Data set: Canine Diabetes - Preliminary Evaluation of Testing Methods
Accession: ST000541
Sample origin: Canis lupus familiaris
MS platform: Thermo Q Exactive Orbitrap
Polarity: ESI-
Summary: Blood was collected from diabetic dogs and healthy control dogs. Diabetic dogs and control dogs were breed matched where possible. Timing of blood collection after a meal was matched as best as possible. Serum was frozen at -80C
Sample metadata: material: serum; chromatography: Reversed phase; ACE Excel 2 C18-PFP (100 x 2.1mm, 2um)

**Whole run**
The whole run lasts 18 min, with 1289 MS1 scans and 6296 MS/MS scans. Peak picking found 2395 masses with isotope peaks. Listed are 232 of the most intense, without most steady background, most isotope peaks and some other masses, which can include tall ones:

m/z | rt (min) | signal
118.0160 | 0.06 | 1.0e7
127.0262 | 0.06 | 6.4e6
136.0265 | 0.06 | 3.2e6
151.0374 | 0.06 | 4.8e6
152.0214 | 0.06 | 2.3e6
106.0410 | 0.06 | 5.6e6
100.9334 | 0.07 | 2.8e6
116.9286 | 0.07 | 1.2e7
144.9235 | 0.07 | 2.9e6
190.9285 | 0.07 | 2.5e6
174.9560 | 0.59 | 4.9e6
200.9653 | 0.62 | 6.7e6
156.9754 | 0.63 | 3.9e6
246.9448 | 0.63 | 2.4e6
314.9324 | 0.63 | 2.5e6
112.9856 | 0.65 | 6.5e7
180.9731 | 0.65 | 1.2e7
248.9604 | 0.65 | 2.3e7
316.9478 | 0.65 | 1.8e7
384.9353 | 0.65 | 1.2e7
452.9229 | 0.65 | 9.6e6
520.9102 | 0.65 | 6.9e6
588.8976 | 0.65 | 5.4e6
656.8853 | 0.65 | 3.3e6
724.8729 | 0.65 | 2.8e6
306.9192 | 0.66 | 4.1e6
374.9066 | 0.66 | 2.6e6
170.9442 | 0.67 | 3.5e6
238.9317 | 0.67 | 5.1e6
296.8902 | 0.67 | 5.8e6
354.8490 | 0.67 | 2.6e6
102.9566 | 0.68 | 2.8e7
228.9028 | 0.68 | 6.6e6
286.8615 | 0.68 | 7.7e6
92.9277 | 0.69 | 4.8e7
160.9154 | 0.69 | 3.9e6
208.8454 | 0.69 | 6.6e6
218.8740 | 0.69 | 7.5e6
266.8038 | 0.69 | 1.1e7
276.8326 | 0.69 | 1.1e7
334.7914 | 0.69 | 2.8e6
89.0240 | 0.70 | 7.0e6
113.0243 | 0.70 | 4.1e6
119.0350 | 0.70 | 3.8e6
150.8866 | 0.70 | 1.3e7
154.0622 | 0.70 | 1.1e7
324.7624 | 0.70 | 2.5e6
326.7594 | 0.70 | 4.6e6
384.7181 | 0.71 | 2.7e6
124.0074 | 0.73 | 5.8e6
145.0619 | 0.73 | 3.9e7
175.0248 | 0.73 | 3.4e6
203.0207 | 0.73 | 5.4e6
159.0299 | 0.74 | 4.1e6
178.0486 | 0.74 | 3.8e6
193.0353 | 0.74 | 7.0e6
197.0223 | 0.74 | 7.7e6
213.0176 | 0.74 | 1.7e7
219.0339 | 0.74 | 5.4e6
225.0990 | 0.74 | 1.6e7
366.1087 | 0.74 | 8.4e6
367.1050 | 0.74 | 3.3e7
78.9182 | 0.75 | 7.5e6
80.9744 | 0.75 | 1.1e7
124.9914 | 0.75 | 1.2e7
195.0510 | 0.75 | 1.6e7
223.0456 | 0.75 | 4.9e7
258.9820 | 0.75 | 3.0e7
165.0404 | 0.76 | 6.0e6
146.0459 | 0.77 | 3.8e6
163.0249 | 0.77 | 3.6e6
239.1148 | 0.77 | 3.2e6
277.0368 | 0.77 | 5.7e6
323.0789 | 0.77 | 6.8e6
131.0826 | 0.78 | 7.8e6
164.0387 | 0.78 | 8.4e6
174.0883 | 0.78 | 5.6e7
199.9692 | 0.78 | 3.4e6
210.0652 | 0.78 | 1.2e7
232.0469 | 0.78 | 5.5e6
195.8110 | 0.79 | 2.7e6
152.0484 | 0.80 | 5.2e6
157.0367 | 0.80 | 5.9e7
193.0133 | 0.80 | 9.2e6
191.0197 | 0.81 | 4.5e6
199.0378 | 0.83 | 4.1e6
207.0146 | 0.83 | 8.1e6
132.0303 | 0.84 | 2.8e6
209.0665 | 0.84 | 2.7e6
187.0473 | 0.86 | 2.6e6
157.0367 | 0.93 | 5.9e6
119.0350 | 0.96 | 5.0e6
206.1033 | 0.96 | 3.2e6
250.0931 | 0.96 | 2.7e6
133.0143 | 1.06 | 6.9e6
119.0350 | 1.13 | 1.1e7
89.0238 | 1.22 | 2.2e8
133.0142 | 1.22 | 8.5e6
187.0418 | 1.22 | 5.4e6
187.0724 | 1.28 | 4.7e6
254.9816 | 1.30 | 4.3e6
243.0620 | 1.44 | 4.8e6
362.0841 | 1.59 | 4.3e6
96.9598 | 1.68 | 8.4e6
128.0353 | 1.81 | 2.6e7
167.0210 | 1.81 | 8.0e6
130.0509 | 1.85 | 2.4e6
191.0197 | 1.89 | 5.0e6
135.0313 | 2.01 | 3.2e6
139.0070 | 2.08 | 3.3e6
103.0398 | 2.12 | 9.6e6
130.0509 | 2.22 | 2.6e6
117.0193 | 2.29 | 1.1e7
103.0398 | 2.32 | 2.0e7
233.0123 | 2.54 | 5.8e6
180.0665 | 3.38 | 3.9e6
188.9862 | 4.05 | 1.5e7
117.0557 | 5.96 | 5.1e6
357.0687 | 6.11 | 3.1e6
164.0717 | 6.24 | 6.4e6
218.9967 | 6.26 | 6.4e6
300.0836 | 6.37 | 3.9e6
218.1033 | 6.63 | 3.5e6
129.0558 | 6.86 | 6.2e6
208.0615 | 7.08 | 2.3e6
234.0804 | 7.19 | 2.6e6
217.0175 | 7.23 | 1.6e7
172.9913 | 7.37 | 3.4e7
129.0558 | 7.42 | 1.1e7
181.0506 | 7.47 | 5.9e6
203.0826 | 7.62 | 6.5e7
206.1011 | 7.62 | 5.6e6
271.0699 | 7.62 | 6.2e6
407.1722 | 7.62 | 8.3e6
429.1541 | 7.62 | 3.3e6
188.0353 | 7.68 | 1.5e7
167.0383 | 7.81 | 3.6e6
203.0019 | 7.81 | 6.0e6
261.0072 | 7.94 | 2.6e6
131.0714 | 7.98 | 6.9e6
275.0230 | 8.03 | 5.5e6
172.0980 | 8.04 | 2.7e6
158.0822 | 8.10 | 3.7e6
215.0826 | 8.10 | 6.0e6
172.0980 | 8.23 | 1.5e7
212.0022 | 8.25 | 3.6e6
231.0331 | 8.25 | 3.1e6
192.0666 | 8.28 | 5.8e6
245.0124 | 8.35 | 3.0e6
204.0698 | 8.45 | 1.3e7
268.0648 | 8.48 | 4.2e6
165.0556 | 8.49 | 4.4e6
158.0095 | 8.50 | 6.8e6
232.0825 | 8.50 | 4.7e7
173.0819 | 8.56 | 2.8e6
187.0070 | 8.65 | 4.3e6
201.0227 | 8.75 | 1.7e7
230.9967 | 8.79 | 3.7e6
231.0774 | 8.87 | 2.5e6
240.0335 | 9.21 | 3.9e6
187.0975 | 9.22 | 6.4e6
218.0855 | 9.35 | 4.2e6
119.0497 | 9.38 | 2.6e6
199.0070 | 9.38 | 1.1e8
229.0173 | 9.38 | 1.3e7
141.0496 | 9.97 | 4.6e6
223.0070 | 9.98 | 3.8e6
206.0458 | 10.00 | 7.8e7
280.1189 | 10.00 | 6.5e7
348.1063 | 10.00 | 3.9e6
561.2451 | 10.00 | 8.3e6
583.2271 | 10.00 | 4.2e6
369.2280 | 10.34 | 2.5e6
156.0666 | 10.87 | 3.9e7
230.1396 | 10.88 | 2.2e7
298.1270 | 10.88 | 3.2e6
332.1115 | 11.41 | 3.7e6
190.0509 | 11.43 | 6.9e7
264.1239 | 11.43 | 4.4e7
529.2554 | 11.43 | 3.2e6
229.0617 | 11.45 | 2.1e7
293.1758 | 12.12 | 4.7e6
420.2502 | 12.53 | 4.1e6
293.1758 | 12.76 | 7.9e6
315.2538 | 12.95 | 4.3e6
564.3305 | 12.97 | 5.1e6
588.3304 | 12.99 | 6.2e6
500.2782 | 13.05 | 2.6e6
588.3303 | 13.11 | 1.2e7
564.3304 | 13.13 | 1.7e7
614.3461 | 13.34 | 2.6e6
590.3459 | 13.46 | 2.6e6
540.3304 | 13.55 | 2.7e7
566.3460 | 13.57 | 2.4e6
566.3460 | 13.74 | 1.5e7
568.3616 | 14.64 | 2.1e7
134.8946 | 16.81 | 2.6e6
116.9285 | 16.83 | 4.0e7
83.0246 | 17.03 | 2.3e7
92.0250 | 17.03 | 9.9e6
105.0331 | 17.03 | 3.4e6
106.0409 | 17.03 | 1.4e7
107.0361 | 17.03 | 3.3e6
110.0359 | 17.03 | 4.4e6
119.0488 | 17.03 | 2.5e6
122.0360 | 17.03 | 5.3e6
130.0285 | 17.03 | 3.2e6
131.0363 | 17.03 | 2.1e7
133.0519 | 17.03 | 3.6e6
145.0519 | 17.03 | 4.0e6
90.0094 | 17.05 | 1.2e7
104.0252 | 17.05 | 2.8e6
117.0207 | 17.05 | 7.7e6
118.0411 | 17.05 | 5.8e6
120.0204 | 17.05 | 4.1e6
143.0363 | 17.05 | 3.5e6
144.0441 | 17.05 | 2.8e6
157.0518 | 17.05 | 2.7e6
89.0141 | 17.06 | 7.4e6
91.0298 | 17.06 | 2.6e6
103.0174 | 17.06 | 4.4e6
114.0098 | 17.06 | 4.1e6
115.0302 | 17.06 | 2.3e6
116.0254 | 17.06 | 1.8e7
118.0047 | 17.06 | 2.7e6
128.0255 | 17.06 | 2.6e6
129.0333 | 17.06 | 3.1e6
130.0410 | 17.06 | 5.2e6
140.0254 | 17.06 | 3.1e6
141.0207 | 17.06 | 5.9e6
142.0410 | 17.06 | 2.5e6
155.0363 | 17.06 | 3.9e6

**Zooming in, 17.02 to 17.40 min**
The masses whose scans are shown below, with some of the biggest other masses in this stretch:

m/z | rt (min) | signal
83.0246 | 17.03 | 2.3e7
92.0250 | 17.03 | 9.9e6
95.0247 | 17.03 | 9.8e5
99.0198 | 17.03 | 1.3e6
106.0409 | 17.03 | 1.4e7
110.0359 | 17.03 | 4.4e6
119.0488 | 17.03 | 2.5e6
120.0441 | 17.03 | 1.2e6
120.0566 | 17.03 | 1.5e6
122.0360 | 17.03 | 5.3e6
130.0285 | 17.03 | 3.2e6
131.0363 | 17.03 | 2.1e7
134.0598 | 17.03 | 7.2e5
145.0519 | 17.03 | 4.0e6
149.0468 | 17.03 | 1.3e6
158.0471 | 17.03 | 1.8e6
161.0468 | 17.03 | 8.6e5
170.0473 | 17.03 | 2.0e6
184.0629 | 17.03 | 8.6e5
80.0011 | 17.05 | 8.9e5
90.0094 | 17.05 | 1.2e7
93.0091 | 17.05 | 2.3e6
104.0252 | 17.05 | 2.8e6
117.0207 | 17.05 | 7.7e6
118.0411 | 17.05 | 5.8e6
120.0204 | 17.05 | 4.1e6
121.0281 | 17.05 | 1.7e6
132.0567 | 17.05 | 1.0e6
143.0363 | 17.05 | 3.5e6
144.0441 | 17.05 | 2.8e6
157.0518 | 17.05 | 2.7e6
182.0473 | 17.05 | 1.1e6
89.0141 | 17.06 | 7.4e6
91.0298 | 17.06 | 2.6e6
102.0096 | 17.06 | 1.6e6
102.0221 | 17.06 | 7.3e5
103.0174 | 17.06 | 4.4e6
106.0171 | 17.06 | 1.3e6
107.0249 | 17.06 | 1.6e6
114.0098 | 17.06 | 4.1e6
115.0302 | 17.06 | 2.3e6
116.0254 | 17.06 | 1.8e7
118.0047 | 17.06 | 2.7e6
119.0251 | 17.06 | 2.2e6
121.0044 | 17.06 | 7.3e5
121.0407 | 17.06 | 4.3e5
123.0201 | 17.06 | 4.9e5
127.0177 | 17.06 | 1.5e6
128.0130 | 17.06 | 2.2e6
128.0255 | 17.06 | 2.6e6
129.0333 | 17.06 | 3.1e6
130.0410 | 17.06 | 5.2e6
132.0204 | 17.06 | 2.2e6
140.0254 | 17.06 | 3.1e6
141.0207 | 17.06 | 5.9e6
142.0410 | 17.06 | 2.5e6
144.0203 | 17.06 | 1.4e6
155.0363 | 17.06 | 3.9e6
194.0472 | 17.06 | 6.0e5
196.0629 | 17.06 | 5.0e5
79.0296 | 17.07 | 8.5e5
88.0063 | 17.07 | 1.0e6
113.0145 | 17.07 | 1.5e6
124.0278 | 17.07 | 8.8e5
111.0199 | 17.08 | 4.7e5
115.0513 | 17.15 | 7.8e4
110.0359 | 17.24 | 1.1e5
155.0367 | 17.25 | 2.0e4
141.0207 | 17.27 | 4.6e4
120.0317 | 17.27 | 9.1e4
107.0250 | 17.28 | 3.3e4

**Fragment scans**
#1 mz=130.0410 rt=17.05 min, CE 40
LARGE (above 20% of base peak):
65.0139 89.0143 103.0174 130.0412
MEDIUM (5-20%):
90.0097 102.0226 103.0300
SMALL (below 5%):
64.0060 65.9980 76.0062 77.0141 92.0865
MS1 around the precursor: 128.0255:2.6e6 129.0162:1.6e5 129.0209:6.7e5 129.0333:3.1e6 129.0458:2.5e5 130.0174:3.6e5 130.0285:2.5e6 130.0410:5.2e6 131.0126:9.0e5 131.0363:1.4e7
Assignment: Ion C7H4N3-, likely [M-H]- of C7H5N3; structure open. (p = 0.95).
Fragment ions: m/z 65.0139 C3HN2- (loss of C4H3N); m/z 90.0097 C4N3- (loss of C3H4); m/z 130.0412 precursor
Candidates for C7H5N3 [M-H]-, with the chance of each: 0.16 2-(1,3-dihydropyrrol-2-ylidene)propanedinitrile, N#CC(C#N)=C1CC=CN1; 0.10 2-methylprop-1-ene-1,1,3-tricarbonitrile, CC(CC#N)=C(C#N)C#N; 0.04 but-3-ene-1,1,1-tricarbonitrile, C=CCC(C#N)(C#N)C#N; 0.70 other

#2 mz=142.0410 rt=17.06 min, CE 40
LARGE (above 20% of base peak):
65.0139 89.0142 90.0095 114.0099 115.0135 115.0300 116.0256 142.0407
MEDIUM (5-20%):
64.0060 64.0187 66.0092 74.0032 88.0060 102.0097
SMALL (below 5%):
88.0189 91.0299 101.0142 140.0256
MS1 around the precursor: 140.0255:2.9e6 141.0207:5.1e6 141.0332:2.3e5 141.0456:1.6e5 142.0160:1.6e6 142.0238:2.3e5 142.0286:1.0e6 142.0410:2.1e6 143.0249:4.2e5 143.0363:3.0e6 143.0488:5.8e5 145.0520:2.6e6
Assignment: Composition C8H4N3-; not identified further. (p = 1.00).
Fragment ions: m/z 64.0187 C4H2N- (loss of C4H2N2); m/z 65.0139 C3HN2- (loss of C5H3N); m/z 90.0095 C4N3- (loss of C4H4); m/z 142.0407 precursor

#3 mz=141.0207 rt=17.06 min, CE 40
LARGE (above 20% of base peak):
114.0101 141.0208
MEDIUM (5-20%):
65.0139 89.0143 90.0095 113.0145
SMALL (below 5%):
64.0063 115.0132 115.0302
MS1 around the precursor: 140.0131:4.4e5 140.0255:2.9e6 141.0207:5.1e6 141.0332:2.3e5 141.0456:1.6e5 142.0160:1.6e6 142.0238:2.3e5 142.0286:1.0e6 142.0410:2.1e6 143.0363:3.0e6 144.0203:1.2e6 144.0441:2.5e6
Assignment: Ion C7HN4-, likely [M-H]- of C7H2N4; structure open. (p = 0.97).
Candidates for C7H2N4 [M-H]-, with the chance of each: 0.08 cyclopropane-1,1,2,2-tetracarbonitrile, N#CC1(C#N)CC1(C#N)C#N; 0.06 prop-1-ene-1,1,3,3-tetracarbonitrile, N#CC(C#N)=CC(C#N)C#N; 0.06 prop-1-ene-1,1,2,3-tetracarbonitrile, N#CCC(C#N)=C(C#N)C#N; 0.80 other

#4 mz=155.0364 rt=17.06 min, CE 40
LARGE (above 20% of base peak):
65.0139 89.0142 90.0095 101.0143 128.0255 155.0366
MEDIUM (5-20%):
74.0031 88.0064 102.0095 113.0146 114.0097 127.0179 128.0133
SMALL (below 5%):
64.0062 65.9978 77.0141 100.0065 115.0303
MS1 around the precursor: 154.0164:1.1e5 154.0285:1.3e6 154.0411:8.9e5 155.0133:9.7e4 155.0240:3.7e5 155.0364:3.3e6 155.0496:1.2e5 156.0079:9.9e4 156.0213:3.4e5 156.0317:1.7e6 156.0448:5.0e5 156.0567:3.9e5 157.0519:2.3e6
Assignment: Composition C8H3N4-; not identified further. (p = 0.97).
Fragment ions: m/z 77.0141 C4HN2- (loss of C4H2N2); m/z 90.0095 C4N3- (loss of C4H3N); m/z 155.0366 precursor

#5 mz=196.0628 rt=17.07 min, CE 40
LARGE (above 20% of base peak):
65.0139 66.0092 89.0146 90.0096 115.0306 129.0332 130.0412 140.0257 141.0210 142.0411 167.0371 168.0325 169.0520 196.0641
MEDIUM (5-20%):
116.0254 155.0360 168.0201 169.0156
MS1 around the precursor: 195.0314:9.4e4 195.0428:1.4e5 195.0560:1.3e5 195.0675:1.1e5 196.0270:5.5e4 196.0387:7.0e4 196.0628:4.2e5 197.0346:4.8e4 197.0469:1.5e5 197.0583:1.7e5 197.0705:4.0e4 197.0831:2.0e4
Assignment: Composition C10H6N5-; not identified further. (p = 0.98).
Fragment ions: m/z 65.0139 C3HN2-; m/z 90.0096 C4N3-; m/z 130.0412 C7H4N3- (loss of C3H2N2); m/z 169.0520 C9H5N4- (loss of HCN); m/z 196.0641 precursor

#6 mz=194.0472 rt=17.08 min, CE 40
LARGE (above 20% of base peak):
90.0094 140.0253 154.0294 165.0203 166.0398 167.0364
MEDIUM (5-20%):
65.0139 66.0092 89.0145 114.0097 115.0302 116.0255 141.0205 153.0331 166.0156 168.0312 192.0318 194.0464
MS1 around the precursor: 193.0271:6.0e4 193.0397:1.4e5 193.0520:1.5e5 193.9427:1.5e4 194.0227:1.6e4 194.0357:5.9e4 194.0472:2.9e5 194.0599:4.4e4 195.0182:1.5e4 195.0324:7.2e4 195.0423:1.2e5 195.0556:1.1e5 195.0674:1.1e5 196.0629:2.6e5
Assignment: Composition C10H4N5-; not identified further. (p = 0.99).
Fragment ions: m/z 90.0094 C4N3-; m/z 194.0464 precursor

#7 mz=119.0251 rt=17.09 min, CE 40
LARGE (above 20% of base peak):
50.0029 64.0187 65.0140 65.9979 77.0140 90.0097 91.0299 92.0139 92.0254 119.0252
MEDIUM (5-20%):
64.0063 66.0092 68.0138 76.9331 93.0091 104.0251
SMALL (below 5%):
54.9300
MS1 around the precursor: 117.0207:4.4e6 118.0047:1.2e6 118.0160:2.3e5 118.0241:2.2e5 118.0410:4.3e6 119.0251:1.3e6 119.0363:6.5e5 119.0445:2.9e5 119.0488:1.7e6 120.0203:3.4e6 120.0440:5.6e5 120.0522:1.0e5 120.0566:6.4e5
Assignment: Composition C6H3N2O-; not identified further. (p = 1.00).
Fragment ions: m/z 50.0029 C3N- (loss of C3H3NO); m/z 64.0187 C4H2N- (loss of C2HNO); m/z 65.0140 C3HN2- (loss of C3H2O); m/z 65.9979 C3NO- (loss of C3H3N); m/z 77.0140 C4HN2- (loss of C2H2O); m/z 91.0299 C5H3N2- (loss of CO); m/z 93.0091 C4HN2O- (loss of C2H2); m/z 119.0252 precursor

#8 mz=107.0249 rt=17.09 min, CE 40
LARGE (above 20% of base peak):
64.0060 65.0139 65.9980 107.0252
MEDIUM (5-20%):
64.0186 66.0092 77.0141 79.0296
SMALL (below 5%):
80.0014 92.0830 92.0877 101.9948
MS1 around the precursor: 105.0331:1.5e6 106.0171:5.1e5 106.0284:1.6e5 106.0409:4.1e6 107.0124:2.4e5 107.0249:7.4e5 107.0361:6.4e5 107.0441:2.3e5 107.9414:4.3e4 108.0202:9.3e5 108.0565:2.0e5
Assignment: Ion C5H3N2O-, likely [M-H]- of C5H4N2O; structure open. (p = 0.96).
Fragment ions: m/z 64.0060 C3N2-•; m/z 64.0186 C4H2N- (loss of HNCO); m/z 65.0139 C3HN2- (loss of C2H2O); m/z 65.9980 C3NO- (loss of C2H3N); m/z 77.0141 C4HN2- (loss of CH2O); m/z 79.0296 C4H3N2- (loss of CO); m/z 107.0252 precursor
Candidates for C5H4N2O [M-H]-, with the chance of each: 0.11 2-(1-hydroxyethylidene)propanedinitrile, CC(O)=C(C#N)C#N; 0.04 5-methyl-1,2-oxazole-4-carbonitrile, Cc1oncc1C#N; 0.85 other

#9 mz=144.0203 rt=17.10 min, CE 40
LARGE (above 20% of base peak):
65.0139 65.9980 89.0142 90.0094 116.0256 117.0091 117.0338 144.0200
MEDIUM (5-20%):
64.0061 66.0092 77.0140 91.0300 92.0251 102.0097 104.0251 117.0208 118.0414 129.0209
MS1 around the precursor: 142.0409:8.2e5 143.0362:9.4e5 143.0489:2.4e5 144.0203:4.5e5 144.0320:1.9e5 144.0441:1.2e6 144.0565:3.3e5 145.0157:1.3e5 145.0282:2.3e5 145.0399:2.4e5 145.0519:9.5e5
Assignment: Composition C7H2N3O-; not identified further. (p = 1.00).
Fragment ions: m/z 64.0061 C3N2-•; m/z 65.9980 C3NO- (loss of C4H2N2); m/z 77.0140 C4HN2- (loss of C3HNO); m/z 90.0094 C4N3- (loss of C3H2O); m/z 144.0200 precursor

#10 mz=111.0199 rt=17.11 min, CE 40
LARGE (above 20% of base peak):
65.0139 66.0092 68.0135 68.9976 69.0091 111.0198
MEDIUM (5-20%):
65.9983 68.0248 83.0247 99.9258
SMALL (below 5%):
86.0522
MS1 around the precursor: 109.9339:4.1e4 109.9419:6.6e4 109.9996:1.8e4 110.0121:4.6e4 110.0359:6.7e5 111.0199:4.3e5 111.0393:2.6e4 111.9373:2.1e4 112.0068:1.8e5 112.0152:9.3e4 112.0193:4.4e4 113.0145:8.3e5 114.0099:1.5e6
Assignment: Composition C4H3N2O2-; not identified further. (p = 1.00).
Fragment ions: m/z 65.0139 C3HN2- (loss of CH2O2); m/z 65.9983 C3NO- (loss of CH3NO); m/z 68.0135 C3H2NO- (loss of HNCO); m/z 68.9976 C3HO2- (loss of CH2N2); m/z 69.0091 C2HN2O- (loss of C2H2O); m/z 83.0247 C3H3N2O- (loss of CO); m/z 111.0198 precursor

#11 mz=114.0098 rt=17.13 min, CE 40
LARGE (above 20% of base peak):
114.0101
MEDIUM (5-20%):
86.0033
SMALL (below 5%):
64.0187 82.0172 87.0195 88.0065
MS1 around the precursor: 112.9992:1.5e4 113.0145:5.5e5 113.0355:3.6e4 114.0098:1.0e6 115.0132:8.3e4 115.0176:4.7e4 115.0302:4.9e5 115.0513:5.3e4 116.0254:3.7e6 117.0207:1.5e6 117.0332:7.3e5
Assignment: Elutes with scan 3, which has this ion among its fragments, so it may be a piece formed before the scan. From this scan alone: Ion C6N3-, likely [M-H]- of C6HN3; structure open.

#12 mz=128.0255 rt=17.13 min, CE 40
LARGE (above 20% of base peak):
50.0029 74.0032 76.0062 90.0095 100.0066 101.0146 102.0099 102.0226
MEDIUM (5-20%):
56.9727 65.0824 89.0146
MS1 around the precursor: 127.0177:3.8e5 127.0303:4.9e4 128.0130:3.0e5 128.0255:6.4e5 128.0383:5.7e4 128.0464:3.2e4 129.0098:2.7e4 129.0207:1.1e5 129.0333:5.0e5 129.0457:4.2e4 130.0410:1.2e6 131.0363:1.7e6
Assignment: Appears at about the same time as scan 4, which has this ion among its fragments, so it may be a piece formed before the scan. Without that clue: Ion C7H2N3-, likely [M-H]- of C7H3N3; structure open. (p = 0.78).
Fragment ions: m/z 50.0029 C3N- (loss of C4H2N2); m/z 76.0062 C4N2-•; m/z 90.0095 C4N3- (loss of C3H2)

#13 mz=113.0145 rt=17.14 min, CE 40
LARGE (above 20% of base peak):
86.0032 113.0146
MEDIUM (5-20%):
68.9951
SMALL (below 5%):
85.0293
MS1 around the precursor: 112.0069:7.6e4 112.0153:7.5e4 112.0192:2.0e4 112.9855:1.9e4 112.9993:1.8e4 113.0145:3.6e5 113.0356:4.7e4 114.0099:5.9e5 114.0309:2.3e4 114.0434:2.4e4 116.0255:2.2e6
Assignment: Best ion formula, uncertain: C7HN2-. (p = 0.64)

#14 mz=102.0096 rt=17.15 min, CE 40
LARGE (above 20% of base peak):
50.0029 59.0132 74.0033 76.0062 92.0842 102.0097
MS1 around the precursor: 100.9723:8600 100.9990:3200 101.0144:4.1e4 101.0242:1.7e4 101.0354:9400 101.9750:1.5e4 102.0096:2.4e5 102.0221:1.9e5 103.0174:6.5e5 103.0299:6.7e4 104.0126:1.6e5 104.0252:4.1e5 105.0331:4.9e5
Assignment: Comes out with scan 4, which has this ion among its fragments, so it may be a piece formed before the scan. Going by this scan only: Composition C5N3-; not identified further. This ion alone may not settle the call.

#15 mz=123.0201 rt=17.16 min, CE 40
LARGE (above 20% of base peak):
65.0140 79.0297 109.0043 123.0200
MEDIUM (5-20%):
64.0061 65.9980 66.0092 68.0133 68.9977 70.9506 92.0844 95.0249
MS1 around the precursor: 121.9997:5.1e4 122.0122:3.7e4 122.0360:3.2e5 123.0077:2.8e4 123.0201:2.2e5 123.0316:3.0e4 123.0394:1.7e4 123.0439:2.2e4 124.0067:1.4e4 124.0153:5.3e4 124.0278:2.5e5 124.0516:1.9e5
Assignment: Composition C5H3N2O2-; not identified further. (p = 0.99).
Fragment ions: m/z 64.0061 C3N2-•; m/z 65.0140 C3HN2- (loss of C2H2O2); m/z 65.9980 C3NO- (loss of C2H3NO); m/z 68.0133 C3H2NO- (loss of C2HNO); m/z 68.9977 C3HO2- (loss of C2H2N2); m/z 79.0297 C4H3N2- (loss of CO2); m/z 95.0249 C4H3N2O- (loss of CO); m/z 109.0043 C4HN2O2- (loss of CH2); m/z 123.0200 precursor

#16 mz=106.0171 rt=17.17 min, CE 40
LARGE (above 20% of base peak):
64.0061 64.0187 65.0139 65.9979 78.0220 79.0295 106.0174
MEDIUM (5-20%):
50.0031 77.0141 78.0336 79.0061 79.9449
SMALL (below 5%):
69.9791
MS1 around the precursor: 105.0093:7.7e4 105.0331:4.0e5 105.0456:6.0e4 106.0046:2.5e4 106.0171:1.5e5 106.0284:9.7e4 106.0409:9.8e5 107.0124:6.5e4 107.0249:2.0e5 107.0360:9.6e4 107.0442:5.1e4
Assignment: Neutral losses: C2H2O to 64.0061. No confident formula. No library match. The spectrum may be mixed.

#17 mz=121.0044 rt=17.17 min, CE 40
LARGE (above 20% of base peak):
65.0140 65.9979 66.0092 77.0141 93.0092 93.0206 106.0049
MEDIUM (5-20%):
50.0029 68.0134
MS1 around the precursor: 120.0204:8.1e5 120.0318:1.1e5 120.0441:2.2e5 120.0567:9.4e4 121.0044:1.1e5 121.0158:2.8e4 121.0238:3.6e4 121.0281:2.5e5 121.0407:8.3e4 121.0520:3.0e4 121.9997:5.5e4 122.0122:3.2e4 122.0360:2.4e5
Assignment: Ion C5HN2O2-, likely [M-H]- of C5H2N2O2; structure open. (p = 0.76) The spectrum may be mixed.
Fragment ions: m/z 50.0029 C3N- (loss of C2HNO2); m/z 65.0140 C3HN2- (loss of C2O2); m/z 65.9979 C3NO- (loss of C2HNO); m/z 77.0141 C4HN2- (loss of CO2); m/z 93.0092 C4HN2O- (loss of CO)

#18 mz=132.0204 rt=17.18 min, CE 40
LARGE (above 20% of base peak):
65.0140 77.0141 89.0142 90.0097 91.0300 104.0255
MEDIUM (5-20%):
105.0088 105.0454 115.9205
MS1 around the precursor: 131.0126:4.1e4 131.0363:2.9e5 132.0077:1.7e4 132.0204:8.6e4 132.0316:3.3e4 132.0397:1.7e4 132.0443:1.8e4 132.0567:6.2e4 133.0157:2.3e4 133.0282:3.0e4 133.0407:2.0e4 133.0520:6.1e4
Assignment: Ion C6H2N3O-, likely [M-H]- of C6H3N3O; structure open. (p = 0.75) The spectrum may be mixed.
Fragment ions: m/z 65.0140 C3HN2- (loss of C3HNO); m/z 77.0141 C4HN2- (loss of C2HNO); m/z 90.0097 C4N3- (loss of C2H2O)
Candidates for C6H3N3O [M-H]-, with the chance of each: 0.13 imidazo[4,5-c]pyridin-4-one, O=C1N=CC=C2N=CN=C12; 0.06 2-formylpyrimidine-4-carbonitrile, N#Cc1ccnc(C=O)n1; 0.81 other

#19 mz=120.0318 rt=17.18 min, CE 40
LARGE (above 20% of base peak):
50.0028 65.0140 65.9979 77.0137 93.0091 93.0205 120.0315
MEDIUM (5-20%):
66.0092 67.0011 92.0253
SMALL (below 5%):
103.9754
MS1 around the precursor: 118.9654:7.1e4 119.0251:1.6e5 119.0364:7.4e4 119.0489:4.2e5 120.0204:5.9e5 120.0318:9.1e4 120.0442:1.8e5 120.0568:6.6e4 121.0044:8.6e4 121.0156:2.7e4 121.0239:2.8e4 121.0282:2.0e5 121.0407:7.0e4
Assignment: Ion C4H2N5-, likely [M-H]- of C4H3N5; structure open. A better scan would help confirm this. (p = 0.76) The spectrum may be mixed.
Fragment ions: m/z 65.0140 C3HN2- (loss of CHN3); m/z 120.0315 precursor
Candidates for C4H3N5 [M-H]-, with the chance of each: 0.29 2H-triazolo[4,5-d]pyrimidine, c1ncc2n[nH]nc2n1; 0.71 other

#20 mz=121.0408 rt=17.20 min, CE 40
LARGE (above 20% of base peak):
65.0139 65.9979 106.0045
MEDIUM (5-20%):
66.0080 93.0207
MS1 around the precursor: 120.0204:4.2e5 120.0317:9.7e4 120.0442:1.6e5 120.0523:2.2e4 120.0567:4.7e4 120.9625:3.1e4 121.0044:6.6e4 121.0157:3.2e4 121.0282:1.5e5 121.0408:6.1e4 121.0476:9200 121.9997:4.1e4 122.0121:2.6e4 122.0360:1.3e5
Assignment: Ion C6H5N2O-, likely [M-H]- of C6H6N2O; structure open. (p = 0.75) The spectrum may be mixed.
Fragment ions: m/z 65.0139 C3HN2- (loss of C3H4O); m/z 65.9979 C3NO- (loss of C3H5N)

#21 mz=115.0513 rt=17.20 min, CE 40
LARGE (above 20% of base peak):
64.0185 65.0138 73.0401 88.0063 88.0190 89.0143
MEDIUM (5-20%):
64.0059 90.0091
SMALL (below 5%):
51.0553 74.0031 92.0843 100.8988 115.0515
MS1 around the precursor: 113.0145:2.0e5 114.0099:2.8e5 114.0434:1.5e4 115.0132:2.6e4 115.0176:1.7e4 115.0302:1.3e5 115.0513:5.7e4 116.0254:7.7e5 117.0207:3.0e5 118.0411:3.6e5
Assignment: Composition C4H7N2O2-; not identified further. A better scan would help confirm this. The spectrum may be mixed.

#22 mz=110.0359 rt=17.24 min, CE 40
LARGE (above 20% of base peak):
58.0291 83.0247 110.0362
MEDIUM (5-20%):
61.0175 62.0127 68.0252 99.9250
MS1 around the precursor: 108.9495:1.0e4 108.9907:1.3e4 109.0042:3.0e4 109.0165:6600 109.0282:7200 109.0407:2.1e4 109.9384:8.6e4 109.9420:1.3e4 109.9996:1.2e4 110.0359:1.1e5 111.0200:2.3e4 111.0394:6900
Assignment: Ion C4H4N3O-, likely [M-H]- of C4H5N3O; structure open. The spectrum may be mixed.

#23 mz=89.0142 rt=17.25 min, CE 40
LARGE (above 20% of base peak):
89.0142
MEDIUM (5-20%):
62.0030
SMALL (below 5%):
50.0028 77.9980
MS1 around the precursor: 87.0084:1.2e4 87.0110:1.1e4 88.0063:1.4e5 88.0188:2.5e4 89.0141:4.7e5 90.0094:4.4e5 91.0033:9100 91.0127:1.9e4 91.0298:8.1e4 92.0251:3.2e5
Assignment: Elutes with scan 4, which has this ion among its fragments, so it may be a piece formed before the scan. Going by this scan only: Composition C5HN2-; not identified further. May be an in-source fragment. (p = 0.98).
Fragment ions: m/z 50.0028 C3N- (loss of C2HN); m/z 62.0030 C4N- (loss of HCN); m/z 89.0142 precursor

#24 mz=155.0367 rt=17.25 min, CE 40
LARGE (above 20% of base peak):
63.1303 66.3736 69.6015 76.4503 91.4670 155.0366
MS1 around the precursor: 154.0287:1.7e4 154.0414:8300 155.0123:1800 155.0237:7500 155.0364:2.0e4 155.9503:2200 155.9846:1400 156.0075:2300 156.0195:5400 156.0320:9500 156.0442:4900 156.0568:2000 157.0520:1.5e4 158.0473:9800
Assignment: Best ion formula, uncertain: C8H3N4-. A better scan would help confirm this. Much of the strong signal is not assigned to this ion.

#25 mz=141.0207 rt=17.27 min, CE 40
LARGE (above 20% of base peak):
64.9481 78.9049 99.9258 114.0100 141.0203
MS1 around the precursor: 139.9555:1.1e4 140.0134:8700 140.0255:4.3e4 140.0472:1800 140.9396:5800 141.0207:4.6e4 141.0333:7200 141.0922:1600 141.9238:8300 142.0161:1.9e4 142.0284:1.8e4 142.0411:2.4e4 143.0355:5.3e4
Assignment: Best ion formula, uncertain: C7HN4-. (p = 0.62).
Candidates for C7H2N4 [M-H]-, with the chance of each: 0.28 prop-1-ene-1,1,3,3-tetracarbonitrile, N#CC(C#N)=CC(C#N)C#N; 0.07 cyclopropane-1,1,2,2-tetracarbonitrile, N#CC1(C#N)CC1(C#N)C#N; 0.65 other

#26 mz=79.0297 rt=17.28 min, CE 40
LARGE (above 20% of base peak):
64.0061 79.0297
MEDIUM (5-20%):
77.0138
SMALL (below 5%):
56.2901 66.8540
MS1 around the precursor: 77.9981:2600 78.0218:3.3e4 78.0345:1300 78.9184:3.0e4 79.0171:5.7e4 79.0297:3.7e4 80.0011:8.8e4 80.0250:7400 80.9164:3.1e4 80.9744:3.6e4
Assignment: Best ion formula, uncertain: C4H3N2-. (p = 0.73) The spectrum may be mixed.
Fragment ions: m/z 64.0061 C3N2-•; m/z 79.0297 precursor

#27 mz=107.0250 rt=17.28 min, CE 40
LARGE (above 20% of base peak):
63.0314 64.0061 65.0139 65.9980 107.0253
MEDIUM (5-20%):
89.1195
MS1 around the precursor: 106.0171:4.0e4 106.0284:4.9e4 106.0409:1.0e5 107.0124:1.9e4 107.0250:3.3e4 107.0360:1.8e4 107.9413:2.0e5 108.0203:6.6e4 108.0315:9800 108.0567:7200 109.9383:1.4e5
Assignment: Ion C5H3N2O-, likely [M-H]- of C5H4N2O; structure open. (p = 0.90) The spectrum may be mixed.
Fragment ions: m/z 64.0061 C3N2-•; m/z 65.0139 C3HN2- (loss of C2H2O); m/z 65.9980 C3NO- (loss of C2H3N); m/z 107.0253 precursor

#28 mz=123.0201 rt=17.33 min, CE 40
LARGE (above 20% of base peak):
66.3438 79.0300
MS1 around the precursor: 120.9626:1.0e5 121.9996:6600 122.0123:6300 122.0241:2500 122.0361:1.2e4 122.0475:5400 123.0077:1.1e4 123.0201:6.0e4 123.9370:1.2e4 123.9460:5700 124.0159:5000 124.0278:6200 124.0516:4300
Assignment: Composition C5H3N2O2-; not identified further. A better scan would help confirm this. (p = 0.90).
Fragment ions: m/z 79.0300 C4H3N2- (loss of CO2)

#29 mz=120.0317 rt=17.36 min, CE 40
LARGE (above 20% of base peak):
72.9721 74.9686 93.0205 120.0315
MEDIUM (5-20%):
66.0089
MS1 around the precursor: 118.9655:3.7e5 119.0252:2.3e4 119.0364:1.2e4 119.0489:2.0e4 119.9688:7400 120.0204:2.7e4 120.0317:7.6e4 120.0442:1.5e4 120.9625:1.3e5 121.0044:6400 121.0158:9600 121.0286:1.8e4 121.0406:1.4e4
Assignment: Ion C4H2N5-, likely [M-H]- of C4H3N5; structure open. A better scan would help confirm this. (p = 0.88).
Candidates for C4H3N5 [M-H]-, with the chance of each: 0.10 2H-triazolo[4,5-d]pyrimidine, c1ncc2n[nH]nc2n1; 0.03 1H-imidazo[4,5-d]imidazol-5-imine, N=C1N=c2nc[nH]c2=N1; 0.03 7H-imidazo[4,5-e][1,2,4]triazine, c1nnc2[nH]cnc2n1; 0.84 other

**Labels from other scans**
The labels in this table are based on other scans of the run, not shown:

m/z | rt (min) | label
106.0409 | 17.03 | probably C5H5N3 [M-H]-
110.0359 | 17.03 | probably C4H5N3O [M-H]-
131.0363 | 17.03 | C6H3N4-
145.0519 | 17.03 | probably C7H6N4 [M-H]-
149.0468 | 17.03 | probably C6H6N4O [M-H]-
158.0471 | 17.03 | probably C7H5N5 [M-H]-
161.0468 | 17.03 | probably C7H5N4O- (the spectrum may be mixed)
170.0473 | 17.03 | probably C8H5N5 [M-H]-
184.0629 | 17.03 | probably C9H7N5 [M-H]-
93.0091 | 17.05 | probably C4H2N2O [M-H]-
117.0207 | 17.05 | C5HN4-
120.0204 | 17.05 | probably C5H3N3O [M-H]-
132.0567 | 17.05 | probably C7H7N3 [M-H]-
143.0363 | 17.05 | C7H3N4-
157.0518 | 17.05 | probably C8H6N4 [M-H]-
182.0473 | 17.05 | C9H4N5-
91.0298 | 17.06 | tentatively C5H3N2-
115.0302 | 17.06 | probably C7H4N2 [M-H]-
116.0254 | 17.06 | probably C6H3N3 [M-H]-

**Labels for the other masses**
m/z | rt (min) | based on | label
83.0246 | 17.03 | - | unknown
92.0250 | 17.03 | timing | probably [M-H-H2O]- of the molecule that gives 110.0359 (C4H5N3O)
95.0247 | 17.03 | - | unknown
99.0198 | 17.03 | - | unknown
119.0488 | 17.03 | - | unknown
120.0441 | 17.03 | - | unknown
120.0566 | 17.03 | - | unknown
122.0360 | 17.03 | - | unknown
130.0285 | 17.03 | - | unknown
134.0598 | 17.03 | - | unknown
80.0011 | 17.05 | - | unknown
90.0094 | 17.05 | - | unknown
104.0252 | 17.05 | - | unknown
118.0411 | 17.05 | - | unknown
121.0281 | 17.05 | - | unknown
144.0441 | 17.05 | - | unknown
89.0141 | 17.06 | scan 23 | probably C5HN2-
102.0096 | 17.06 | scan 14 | probably C5N3-
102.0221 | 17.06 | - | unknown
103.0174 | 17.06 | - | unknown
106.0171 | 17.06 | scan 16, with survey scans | probably an isotope peak of 103.0174
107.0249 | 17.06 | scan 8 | probably C5H4N2O [M-H]-
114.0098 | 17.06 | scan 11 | probably C6HN3 [M-H]-
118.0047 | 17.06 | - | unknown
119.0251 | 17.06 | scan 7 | C6H3N2O-
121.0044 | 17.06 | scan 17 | probably C5H2N2O2 [M-H]- (the spectrum may be mixed)
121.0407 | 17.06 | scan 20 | probably C6H6N2O [M-H]- (the spectrum may be mixed)
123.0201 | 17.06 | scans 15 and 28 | C5H3N2O2-
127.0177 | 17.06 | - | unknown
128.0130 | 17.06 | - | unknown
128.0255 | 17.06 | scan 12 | probably C7H3N3 [M-H]-
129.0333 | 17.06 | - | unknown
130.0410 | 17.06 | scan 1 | probably C7H5N3 [M-H]-
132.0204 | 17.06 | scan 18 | probably C6H3N3O [M-H]- (the spectrum may be mixed)
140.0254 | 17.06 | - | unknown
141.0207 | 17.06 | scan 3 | probably C7H2N4 [M-H]-
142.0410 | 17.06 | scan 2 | C8H4N3-
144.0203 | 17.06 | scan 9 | C7H2N3O-
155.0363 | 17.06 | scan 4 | C8H3N4-
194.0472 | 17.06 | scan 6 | C10H4N5-
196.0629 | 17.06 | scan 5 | C10H6N5-
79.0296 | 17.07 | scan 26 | tentatively C4H3N2- (the spectrum may be mixed)
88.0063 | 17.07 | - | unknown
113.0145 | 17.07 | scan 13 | tentatively C7HN2-
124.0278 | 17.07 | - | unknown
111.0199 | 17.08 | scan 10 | C4H3N2O2-
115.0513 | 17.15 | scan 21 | probably C4H7N2O2- (the spectrum may be mixed)
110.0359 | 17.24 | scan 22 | probably C4H5N3O [M-H]- (the spectrum may be mixed)
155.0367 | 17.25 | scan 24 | tentatively C8H3N4- (the spectrum may be mixed)
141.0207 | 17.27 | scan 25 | tentatively C7HN4-
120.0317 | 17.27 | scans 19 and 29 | probably C4H3N5 [M-H]- (the spectrum may be mixed)
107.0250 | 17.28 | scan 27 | probably C5H4N2O [M-H]- (the spectrum may be mixed)

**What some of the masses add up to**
- At 17.03 min, 2 masses probably come from one molecule, C4H5N3O: 110.0359 [M-H]- and 92.0250 [M-H-H2O]-.